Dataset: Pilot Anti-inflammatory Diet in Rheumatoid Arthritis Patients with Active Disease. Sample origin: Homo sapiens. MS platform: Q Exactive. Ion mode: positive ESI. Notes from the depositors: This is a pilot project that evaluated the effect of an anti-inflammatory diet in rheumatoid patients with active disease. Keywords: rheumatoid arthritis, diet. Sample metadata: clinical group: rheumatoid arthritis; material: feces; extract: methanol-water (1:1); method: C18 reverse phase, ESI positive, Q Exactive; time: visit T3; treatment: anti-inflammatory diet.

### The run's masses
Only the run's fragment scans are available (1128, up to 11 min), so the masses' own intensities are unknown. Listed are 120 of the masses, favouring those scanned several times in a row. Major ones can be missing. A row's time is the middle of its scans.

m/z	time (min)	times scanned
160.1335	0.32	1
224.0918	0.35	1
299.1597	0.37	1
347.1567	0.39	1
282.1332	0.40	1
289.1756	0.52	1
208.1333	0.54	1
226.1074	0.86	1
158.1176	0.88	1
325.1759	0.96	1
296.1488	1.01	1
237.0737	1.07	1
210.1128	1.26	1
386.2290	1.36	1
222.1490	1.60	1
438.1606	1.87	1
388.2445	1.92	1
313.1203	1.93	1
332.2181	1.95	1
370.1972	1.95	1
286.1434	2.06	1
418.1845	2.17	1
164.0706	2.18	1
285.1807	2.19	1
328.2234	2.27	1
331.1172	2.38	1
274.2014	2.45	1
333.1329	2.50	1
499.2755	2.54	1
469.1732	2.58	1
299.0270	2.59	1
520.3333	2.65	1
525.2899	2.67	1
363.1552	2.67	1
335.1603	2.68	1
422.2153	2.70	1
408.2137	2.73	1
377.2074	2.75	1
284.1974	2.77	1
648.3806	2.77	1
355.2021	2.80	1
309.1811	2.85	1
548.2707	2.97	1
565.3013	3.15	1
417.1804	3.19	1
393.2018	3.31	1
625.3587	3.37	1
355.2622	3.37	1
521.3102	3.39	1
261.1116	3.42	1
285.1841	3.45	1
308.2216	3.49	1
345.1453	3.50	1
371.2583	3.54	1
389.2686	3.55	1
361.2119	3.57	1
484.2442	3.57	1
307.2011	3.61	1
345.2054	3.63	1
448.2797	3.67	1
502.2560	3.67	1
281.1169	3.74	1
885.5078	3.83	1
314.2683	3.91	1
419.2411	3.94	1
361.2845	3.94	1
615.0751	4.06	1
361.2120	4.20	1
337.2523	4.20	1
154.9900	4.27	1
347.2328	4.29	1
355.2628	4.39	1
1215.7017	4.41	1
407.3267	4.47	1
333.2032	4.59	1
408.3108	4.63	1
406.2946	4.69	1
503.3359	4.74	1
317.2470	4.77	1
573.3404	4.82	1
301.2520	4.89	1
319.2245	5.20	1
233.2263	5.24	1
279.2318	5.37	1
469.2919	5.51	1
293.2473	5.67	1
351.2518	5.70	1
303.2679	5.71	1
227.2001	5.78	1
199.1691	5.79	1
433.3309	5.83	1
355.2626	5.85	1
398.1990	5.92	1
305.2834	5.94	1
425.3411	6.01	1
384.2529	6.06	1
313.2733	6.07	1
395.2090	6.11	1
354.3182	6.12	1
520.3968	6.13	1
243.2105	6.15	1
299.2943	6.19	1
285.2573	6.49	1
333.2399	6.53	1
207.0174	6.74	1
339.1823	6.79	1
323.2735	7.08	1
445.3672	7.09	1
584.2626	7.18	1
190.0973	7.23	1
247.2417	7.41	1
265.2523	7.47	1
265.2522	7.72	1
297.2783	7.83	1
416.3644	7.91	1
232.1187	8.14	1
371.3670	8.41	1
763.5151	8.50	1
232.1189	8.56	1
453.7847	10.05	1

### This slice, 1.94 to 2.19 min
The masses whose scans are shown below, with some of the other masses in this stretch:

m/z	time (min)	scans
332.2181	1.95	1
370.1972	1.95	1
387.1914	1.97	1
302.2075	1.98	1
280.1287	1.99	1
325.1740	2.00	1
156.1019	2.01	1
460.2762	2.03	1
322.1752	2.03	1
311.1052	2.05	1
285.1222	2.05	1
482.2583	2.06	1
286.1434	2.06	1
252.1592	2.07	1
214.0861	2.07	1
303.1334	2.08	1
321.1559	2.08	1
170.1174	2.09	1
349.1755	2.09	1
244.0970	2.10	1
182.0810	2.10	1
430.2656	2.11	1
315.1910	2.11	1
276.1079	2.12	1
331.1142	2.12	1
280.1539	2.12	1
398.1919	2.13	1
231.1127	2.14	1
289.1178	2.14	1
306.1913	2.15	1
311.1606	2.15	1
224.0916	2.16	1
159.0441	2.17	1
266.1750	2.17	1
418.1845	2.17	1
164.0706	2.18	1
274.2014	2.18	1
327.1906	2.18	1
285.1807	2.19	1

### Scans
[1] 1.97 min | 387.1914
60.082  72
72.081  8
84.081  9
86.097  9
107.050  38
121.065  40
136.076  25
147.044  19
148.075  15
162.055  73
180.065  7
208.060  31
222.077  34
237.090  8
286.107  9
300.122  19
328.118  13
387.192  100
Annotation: Ion C21H27N2O5+, likely [M]+ of C21H27N2O5; structure open. Likely class: Carboxylic acids and derivatives.
Chance of each structure for C21H27N2O5 [M]+:
C[N+](C)(C)C(Cc1ccc(O)cc1)C(=O)NC(Cc1ccc(O)cc1)C(=O)O (in silico) 22%
other 78%
Fragment ions:
m/z 60.082 C3H10N+
m/z 72.081 C4H10N+
m/z 84.081 C5H10N+
m/z 86.097 C5H12N+
m/z 107.050 C7H7O+
m/z 121.065 C8H9O+
m/z 136.076 C8H10NO+
m/z 147.044 C9H7O2+
m/z 148.075 C9H10NO+
m/z 162.055 C9H8NO2+
m/z 208.060 C10H10NO4+
m/z 222.077 C11H12NO4+
m/z 237.090 C16H13O2+
m/z 286.107 C16H16NO4+
m/z 328.118 C18H18NO5+
m/z 387.192 C21H27N2O5+ (precursor)

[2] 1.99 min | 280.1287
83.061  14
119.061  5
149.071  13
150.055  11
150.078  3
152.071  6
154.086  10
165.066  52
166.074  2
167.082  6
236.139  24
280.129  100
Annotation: Neutral losses: CO2 to 236.139. Ranked ion formulas (unconfirmed): C13H18N3O4+, score 0.79. Top candidate: [M+H]+ of C13H17N3O4. Assuming C13H18N3O4+: peaks explained: 236.139 C12H18N3O2+, 167.082 C8H11N2O2+, 165.066 C8H9N2O2+, 154.086 C8H12NO2+, 152.071 C8H10NO2+, 150.055 C8H8NO2+, 149.071 C8H9N2O+, 119.061 C7H7N2+, 83.061 C4H7N2+.

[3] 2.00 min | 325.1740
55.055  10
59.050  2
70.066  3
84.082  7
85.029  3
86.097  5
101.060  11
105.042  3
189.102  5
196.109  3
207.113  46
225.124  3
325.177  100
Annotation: Low-mass fragments fit 101.060 C5H9O2+, 86.097 C5H12N+, 70.066 C4H8N+, 59.050 C3H7O+.

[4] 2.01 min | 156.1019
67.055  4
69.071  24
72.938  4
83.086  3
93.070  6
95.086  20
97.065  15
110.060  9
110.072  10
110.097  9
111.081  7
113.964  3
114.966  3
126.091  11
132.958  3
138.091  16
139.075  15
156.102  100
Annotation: The ion is C8H14NO2+.
Fragment ions:
m/z 67.055 C5H7+
m/z 69.071 C5H9+
m/z 83.086 C6H11+
m/z 93.070 C7H9+
m/z 95.086 C7H11+
m/z 97.065 C6H9O+
m/z 110.060 C6H8NO+
m/z 110.097 C7H12N+
m/z 111.081 C7H11O+
m/z 126.091 C7H12NO+
m/z 138.091 C8H12NO+
m/z 139.075 C8H11O2+
m/z 156.102 C8H14NO2+ (precursor)

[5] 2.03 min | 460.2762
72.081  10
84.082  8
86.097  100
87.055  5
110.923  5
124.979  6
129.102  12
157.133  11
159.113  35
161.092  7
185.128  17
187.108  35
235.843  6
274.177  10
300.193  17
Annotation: Ion C20H38N5O7+, likely [M+H]+ of C20H37N5O7; structure open. Likely class: Carboxylic acids and derivatives.
Chance of each structure for C20H37N5O7 [M+H]+:
CCC(C)C(NC(=O)C(NC(=O)C(N)CO)C(C)C)C(=O)NC(C)C(=O)NC(C)C(=O)O (in silico) 11%
other 89%
Fragment ions:
m/z 72.081 C4H10N+
m/z 84.082 C5H10N+
m/z 86.097 C5H12N+
m/z 87.055 C3H7N2O+
m/z 129.102 C6H13N2O+
m/z 157.133 C8H17N2O+
m/z 159.113 C7H15N2O2+
m/z 161.092 C6H13N2O3+
m/z 185.128 C9H17N2O2+
m/z 187.108 C8H15N2O3+
m/z 274.177 C12H24N3O4+
m/z 300.193 C14H26N3O4+

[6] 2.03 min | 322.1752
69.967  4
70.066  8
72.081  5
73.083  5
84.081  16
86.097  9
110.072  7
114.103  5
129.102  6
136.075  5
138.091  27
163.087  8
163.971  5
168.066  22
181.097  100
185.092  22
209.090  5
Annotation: Best ion formula, uncertain: C16H24N3O4+. This spectrum alone may not be enough to confirm it.
Fragment ions:
m/z 70.066 C4H8N+
m/z 72.081 C4H10N+
m/z 84.081 C5H10N+
m/z 86.097 C5H12N+
m/z 110.072 C5H8N3+
m/z 114.103 C5H12N3+
m/z 129.102 C6H13N2O+
m/z 136.075 C8H10NO+
m/z 138.091 C8H12NO+
m/z 163.087 C9H11N2O+
m/z 168.066 C8H10NO3+
m/z 181.097 C9H13N2O2+
m/z 185.092 C8H13N2O3+

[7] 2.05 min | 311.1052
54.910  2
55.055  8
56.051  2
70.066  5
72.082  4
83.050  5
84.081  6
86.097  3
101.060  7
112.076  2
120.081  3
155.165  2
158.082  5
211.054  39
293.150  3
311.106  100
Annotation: Low-mass fragments fit 158.082 C7H12NO3+, 120.081 C8H10N+, 112.076 C6H10NO+, 101.060 C5H9O2+, 86.097 C5H12N+, 84.081 C5H10N+. Possible markers: 84.081 (lysine or pipecolate immonium). Ranked ion formulas (unconfirmed): C14H19N2O4S+, score 0.33.

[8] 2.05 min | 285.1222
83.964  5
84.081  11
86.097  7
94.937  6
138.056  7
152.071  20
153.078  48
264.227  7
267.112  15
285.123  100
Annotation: Ion C16H17N2O3+, likely [M+H]+ of C16H16N2O3; structure open.
Fragment ions:
m/z 84.081 C5H10N+
m/z 138.056 C7H8NO2+
m/z 152.071 C8H10NO2+
m/z 153.078 C8H11NO2+•
m/z 267.112 C16H15N2O2+
m/z 285.123 C16H17N2O3+ (precursor)

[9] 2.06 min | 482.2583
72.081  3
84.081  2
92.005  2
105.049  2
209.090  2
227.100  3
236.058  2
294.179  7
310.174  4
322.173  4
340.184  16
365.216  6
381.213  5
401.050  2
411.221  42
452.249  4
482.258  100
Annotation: Elutes with scan 5, and together they fit one molecule, C20H37N5O7, as [M+H]+ there and [M+Na]+ here. So this ion is probably C20H37N5NaO7+.
Fragment ions:
m/z 72.081 C4H10N+
m/z 84.081 C5H10N+
m/z 209.090 C8H14N2NaO3+
m/z 227.100 C8H16N2NaO4+
m/z 294.179 C13H25N3NaO3+
m/z 322.173 C11H24N5O6+
m/z 365.216 C16H30N4NaO4+
m/z 411.221 C17H32N4NaO6+
m/z 452.249 C19H35N5NaO6+
m/z 482.258 C20H37N5NaO7+ (precursor)

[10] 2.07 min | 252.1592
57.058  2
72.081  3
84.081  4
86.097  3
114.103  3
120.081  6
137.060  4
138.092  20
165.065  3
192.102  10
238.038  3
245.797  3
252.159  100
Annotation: Ion C14H22NO3+, likely [M+H]+ of C14H21NO3; structure open.
Fragment ions:
m/z 72.081 C4H10N+
m/z 84.081 C5H10N+
m/z 86.097 C5H12N+
m/z 120.081 C8H10N+
m/z 137.060 C8H9O2+
m/z 138.092 C8H12NO+
m/z 192.102 C11H14NO2+
m/z 252.159 C14H22NO3+ (precursor)

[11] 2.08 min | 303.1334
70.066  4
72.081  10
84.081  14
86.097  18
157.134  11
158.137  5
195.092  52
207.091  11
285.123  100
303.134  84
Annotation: Tentatively Aspergillspin B, OCC(O)C(O)CC(O)c1nccc2c1[nH]c1ccccc12 (C16H18N2O4, [M+H]+).
Chance of each structure for C16H18N2O4 [M+H]+:
Aspergillspin B, OCC(O)C(O)CC(O)c1nccc2c1[nH]c1ccccc12 66%
other 34%
Fragment ions:
m/z 70.066 C4H8N+
m/z 72.081 C4H10N+
m/z 84.081 C5H10N+
m/z 86.097 C5H12N+
m/z 195.092 C13H11N2+
m/z 207.091 C14H11N2+
m/z 285.123 C16H17N2O3+
m/z 303.134 C16H19N2O4+ (precursor)

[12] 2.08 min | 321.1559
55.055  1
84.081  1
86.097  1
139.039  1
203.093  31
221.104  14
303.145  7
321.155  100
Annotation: Ranked ion formulas (unconfirmed): C15H21N4O4+, score 0.78. Top candidate: [M+H]+ of C15H20N4O4. Assuming C15H21N4O4+: fragments: 303.145 C15H19N4O3+, 221.104 C10H13N4O2+, 203.093 C10H11N4O+, 139.039 C7H7O3+, 86.097 C5H12N+, 84.081 C5H10N+, 55.055 C4H7+.

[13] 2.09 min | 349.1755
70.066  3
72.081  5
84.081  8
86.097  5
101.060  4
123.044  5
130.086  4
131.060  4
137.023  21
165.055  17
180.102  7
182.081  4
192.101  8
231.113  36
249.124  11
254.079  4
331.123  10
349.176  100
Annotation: Best ion formula, uncertain: C18H25N2O5+.
Fragment ions:
m/z 70.066 C4H8N+
m/z 72.081 C4H10N+
m/z 84.081 C5H10N+
m/z 86.097 C5H12N+
m/z 101.060 C5H9O2+
m/z 123.044 C7H7O2+
m/z 130.086 C6H12NO2+
m/z 131.060 C8H7N2+
m/z 137.023 C7H5O3+
m/z 165.055 C9H9O3+
m/z 180.102 C10H14NO2+
m/z 182.081 C9H12NO3+
m/z 192.101 C11H14NO2+
m/z 231.113 C13H15N2O2+
m/z 249.124 C13H17N2O3+
m/z 349.176 C18H25N2O5+ (precursor)

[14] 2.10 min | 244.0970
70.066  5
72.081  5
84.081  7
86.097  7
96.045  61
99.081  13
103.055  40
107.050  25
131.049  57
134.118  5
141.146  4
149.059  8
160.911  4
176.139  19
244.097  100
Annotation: The ion is C14H14NO3+.
Fragment ions:
m/z 70.066 C4H8N+
m/z 96.045 C5H6NO+
m/z 103.055 C8H7+
m/z 107.050 C7H7O+
m/z 131.049 C9H7O+
m/z 149.059 C9H9O2+
m/z 244.097 C14H14NO3+ (precursor)

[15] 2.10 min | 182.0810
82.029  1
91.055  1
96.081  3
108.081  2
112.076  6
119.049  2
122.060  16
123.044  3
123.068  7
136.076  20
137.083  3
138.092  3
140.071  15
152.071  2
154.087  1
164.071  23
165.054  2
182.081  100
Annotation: The ion is C9H12NO3+. Possibly formed in the source.
Fragment ions:
m/z 82.029 C4H4NO+
m/z 91.055 C7H7+
m/z 96.081 C6H10N+
m/z 108.081 C7H10N+
m/z 112.076 C6H10NO+
m/z 119.049 C8H7O+
m/z 122.060 C7H8NO+
m/z 123.044 C7H7O2+
m/z 123.068 C7H9NO+•
m/z 136.076 C8H10NO+
m/z 137.083 C8H11NO+•
m/z 138.092 C8H12NO+
m/z 140.071 C7H10NO2+
m/z 152.071 C8H10NO2+
m/z 154.087 C8H12NO2+
m/z 164.071 C9H10NO2+
m/z 165.054 C9H9O3+
m/z 182.081 C9H12NO3+ (precursor)

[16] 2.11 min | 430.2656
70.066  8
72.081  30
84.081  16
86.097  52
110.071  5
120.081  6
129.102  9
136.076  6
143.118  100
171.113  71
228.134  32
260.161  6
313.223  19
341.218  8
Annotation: Ion C19H36N5O6+, likely [M+H]+ of C19H35N5O6; structure open. Likely class: Polypeptides.
Fragment ions:
m/z 70.066 C4H8N+
m/z 72.081 C4H10N+
m/z 84.081 C5H10N+
m/z 86.097 C5H12N+
m/z 110.071 C5H8N3+
m/z 120.081 C8H10N+
m/z 129.102 C6H13N2O+
m/z 136.076 C8H10NO+
m/z 143.118 C7H15N2O+
m/z 171.113 C8H15N2O2+
m/z 228.134 C10H18N3O3+
m/z 260.161 C11H22N3O4+
m/z 313.223 C15H29N4O3+

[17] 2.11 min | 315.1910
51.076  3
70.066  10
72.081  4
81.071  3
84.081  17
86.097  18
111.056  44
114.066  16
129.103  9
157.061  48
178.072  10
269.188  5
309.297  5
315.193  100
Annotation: Best ion formula, uncertain: C15H27N2O5+. A better scan would help confirm this.
Fragment ions:
m/z 70.066 C4H8N+
m/z 72.081 C4H10N+
m/z 81.071 C6H9+
m/z 84.081 C5H10N+
m/z 86.097 C5H12N+
m/z 111.056 C5H7N2O+
m/z 129.103 C6H13N2O+
m/z 157.061 C6H9N2O3+
m/z 178.072 C6H12NO5+
m/z 315.193 C15H27N2O5+ (precursor)

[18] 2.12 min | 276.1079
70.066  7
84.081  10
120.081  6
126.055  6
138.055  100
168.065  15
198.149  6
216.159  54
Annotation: Best ion formula, uncertain: C11H18NO7+.
Chance of each structure:
CC(O)=NC1C2OCC(O2)C(O)C1OC(C)C(=O)O as [M+H]+ 17%
N-Acetylmuramic Acid, CC(=O)NC1C(O)OC(CO)C(O)C1OC(C)C(=O)O as [M+H-H2O]+ 17%
C=CC(=O)N(C(C)=O)C1C(O)OC(CO)C(O)C1O as [M+H]+ 16%
other 50%
Fragment ions:
m/z 70.066 C4H8N+
m/z 84.081 C5H10N+
m/z 120.081 C8H10N+
m/z 126.055 C6H8NO2+
m/z 138.055 C7H8NO2+
m/z 168.065 C8H10NO3+

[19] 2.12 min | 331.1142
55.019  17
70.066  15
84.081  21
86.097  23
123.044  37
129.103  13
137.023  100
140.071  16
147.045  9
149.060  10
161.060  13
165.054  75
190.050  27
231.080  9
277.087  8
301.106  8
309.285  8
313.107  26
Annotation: Low-mass fragments fit 140.071 C7H10NO2+, 129.103 C6H13N2O+, 123.044 C7H7O2+, 86.097 C5H12N+, 84.081 C5H10N+, 70.066 C4H8N+. Possible markers: 86.097 (leucine or isoleucine immonium), 84.081 (lysine or pipecolate immonium).

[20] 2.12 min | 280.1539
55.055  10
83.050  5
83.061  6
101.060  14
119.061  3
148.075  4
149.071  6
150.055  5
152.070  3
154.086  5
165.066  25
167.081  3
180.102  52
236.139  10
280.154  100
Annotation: Best ion formula, uncertain: C15H22NO4+.
Fragment ions:
m/z 55.055 C4H7+
m/z 83.050 C5H7O+
m/z 101.060 C5H9O2+
m/z 148.075 C9H10NO+
m/z 150.055 C8H8NO2+
m/z 152.070 C8H10NO2+
m/z 154.086 C8H12NO2+
m/z 180.102 C10H14NO2+
m/z 280.154 C15H22NO4+ (precursor)

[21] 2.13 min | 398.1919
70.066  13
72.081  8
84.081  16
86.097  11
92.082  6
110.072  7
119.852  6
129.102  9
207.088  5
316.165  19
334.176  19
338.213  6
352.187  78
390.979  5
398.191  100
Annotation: Best ion formula, uncertain: C18H28N3O7+. A better scan would help confirm this.
Fragment ions:
m/z 70.066 C4H8N+
m/z 72.081 C4H10N+
m/z 84.081 C5H10N+
m/z 86.097 C5H12N+
m/z 110.072 C5H8N3+
m/z 129.102 C6H13N2O+
m/z 207.088 C8H15O6+
m/z 352.187 C17H26N3O5+
m/z 398.191 C18H28N3O7+ (precursor)

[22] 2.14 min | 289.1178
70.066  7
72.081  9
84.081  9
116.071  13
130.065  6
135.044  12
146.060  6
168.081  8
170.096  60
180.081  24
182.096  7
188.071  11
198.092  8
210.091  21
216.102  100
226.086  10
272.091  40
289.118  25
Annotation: Tentatively O=C(O)CCC1NC(C(=O)O)Cc2c1[nH]c1ccccc21 (C15H16N2O4, [M+H]+). Likely class: Harmala alkaloids.
Chance of each structure for C15H16N2O4 [M+H]+:
O=C(O)CCC1NC(C(=O)O)Cc2c1[nH]c1ccccc21 57%
O=C(O)CCC1(C(=O)O)NCCc2c1[nH]c1ccccc21 4%
other 39%
Fragment ions:
m/z 70.066 C4H8N+
m/z 72.081 C4H10N+
m/z 84.081 C5H10N+
m/z 116.071 C5H10NO2+
m/z 130.065 C9H8N+
m/z 135.044 C8H7O2+
m/z 146.060 C9H8NO+
m/z 168.081 C12H10N+
m/z 170.096 C12H12N+
m/z 180.081 C13H10N+
m/z 182.096 C13H12N+
m/z 188.071 C11H10NO2+
m/z 198.092 C13H12NO+
m/z 210.091 C14H12NO+
m/z 216.102 C13H14NO2+
m/z 226.086 C14H12NO2+
m/z 272.091 C15H14NO4+
m/z 289.118 C15H17N2O4+ (precursor)

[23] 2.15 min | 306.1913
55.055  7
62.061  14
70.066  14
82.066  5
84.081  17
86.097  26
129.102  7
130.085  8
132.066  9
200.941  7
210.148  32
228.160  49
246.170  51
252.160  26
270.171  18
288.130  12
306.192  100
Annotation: Ion C14H28NO6+, likely [M+H]+ of C14H27NO6; structure open.
Fragment ions:
m/z 55.055 C4H7+
m/z 62.061 C2H8NO+
m/z 70.066 C4H8N+
m/z 84.081 C5H10N+
m/z 86.097 C5H12N+
m/z 132.066 C5H10NO3+
m/z 210.148 C12H20NO2+
m/z 228.160 C12H22NO3+
m/z 246.170 C12H24NO4+
m/z 252.160 C14H22NO3+
m/z 270.171 C14H24NO4+
m/z 306.192 C14H28NO6+ (precursor)

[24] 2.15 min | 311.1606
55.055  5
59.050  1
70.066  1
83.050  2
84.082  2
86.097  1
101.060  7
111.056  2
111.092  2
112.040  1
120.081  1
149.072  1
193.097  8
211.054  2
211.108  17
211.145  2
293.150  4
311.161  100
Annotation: Best ion formula, uncertain: C15H23N2O5+.
Chance of each structure for C15H22N2O5 [M+H]+:
5-[[3-(4-carboxybutoxy)-2-pyridinyl]amino]pentanoic acid, O=C(O)CCCCNc1ncccc1OCCCCC(=O)O 31%
O=C(O)CCCCN(CCCCC(=O)O)c1ncccc1O (in silico) 3%
other 66%
Fragment ions:
m/z 55.055 C4H7+
m/z 59.050 C3H7O+
m/z 70.066 C4H8N+
m/z 83.050 C5H7O+
m/z 84.082 C5H10N+
m/z 86.097 C5H12N+
m/z 101.060 C5H9O2+
m/z 111.056 C5H7N2O+
m/z 111.092 C6H11N2+
m/z 112.040 C5H6NO2+
m/z 120.081 C8H10N+
m/z 149.072 C8H9N2O+
m/z 193.097 C10H13N2O2+
m/z 211.108 C10H15N2O3+
m/z 211.145 C11H19N2O2+
m/z 293.150 C15H21N2O4+
m/z 311.161 C15H23N2O5+ (precursor)

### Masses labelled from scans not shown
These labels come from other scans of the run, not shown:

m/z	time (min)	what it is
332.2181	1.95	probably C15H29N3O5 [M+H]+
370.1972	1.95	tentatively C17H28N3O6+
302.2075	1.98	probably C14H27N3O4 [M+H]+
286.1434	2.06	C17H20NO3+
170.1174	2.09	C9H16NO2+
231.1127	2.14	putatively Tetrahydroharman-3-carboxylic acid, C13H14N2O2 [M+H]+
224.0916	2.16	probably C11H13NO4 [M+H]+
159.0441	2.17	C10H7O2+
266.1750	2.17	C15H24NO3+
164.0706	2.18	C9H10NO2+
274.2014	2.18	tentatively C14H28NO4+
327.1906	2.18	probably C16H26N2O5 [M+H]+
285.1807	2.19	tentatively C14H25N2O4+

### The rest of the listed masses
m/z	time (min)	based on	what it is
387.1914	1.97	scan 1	probably C21H27N2O5 [M]+
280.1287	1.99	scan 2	unassigned
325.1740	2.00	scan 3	unassigned
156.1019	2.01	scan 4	C8H14NO2+
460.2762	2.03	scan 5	probably C20H37N5O7 [M+H]+
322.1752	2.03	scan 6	tentatively C16H24N3O4+
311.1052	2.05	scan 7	unassigned
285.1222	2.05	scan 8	probably C16H16N2O3 [M+H]+
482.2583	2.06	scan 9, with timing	probably [M+Na]+ of the molecule that gives 460.2762 (C20H37N5O7)
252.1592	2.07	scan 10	probably C14H21NO3 [M+H]+
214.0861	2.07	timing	probably [M+H-NH3]+ of the molecule that gives 231.1127 (putatively Tetrahydroharman-3-carboxylic acid)
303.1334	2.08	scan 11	tentatively Aspergillspin B, C16H18N2O4 [M+H]+
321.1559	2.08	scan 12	unassigned
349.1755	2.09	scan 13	tentatively C18H25N2O5+
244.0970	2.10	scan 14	C14H14NO3+
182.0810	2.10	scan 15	C9H12NO3+
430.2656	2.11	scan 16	probably C19H35N5O6 [M+H]+
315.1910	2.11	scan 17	tentatively C15H27N2O5+
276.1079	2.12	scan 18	tentatively C11H18NO7+
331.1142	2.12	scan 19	unassigned
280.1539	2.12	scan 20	tentatively C15H22NO4+
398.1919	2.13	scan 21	tentatively C18H28N3O7+
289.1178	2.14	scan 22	tentatively O=C(O)CCC1NC(C(=O)O)Cc2c1[nH]c1ccccc21, C15H16N2O4 [M+H]+
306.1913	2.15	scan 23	probably C14H27NO6 [M+H]+
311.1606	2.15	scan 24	tentatively C15H23N2O5+
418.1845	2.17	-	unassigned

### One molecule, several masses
- At 2.03 min, 2 masses probably come from one molecule, C20H37N5O7: 460.2762 [M+H]+ and 482.2583 [M+Na]+.
- At 2.14 min, 2 masses probably come from one molecule, putatively Tetrahydroharman-3-carboxylic acid (C13H14N2O2): 231.1127 [M+H]+ and 214.0861 [M+H-NH3]+.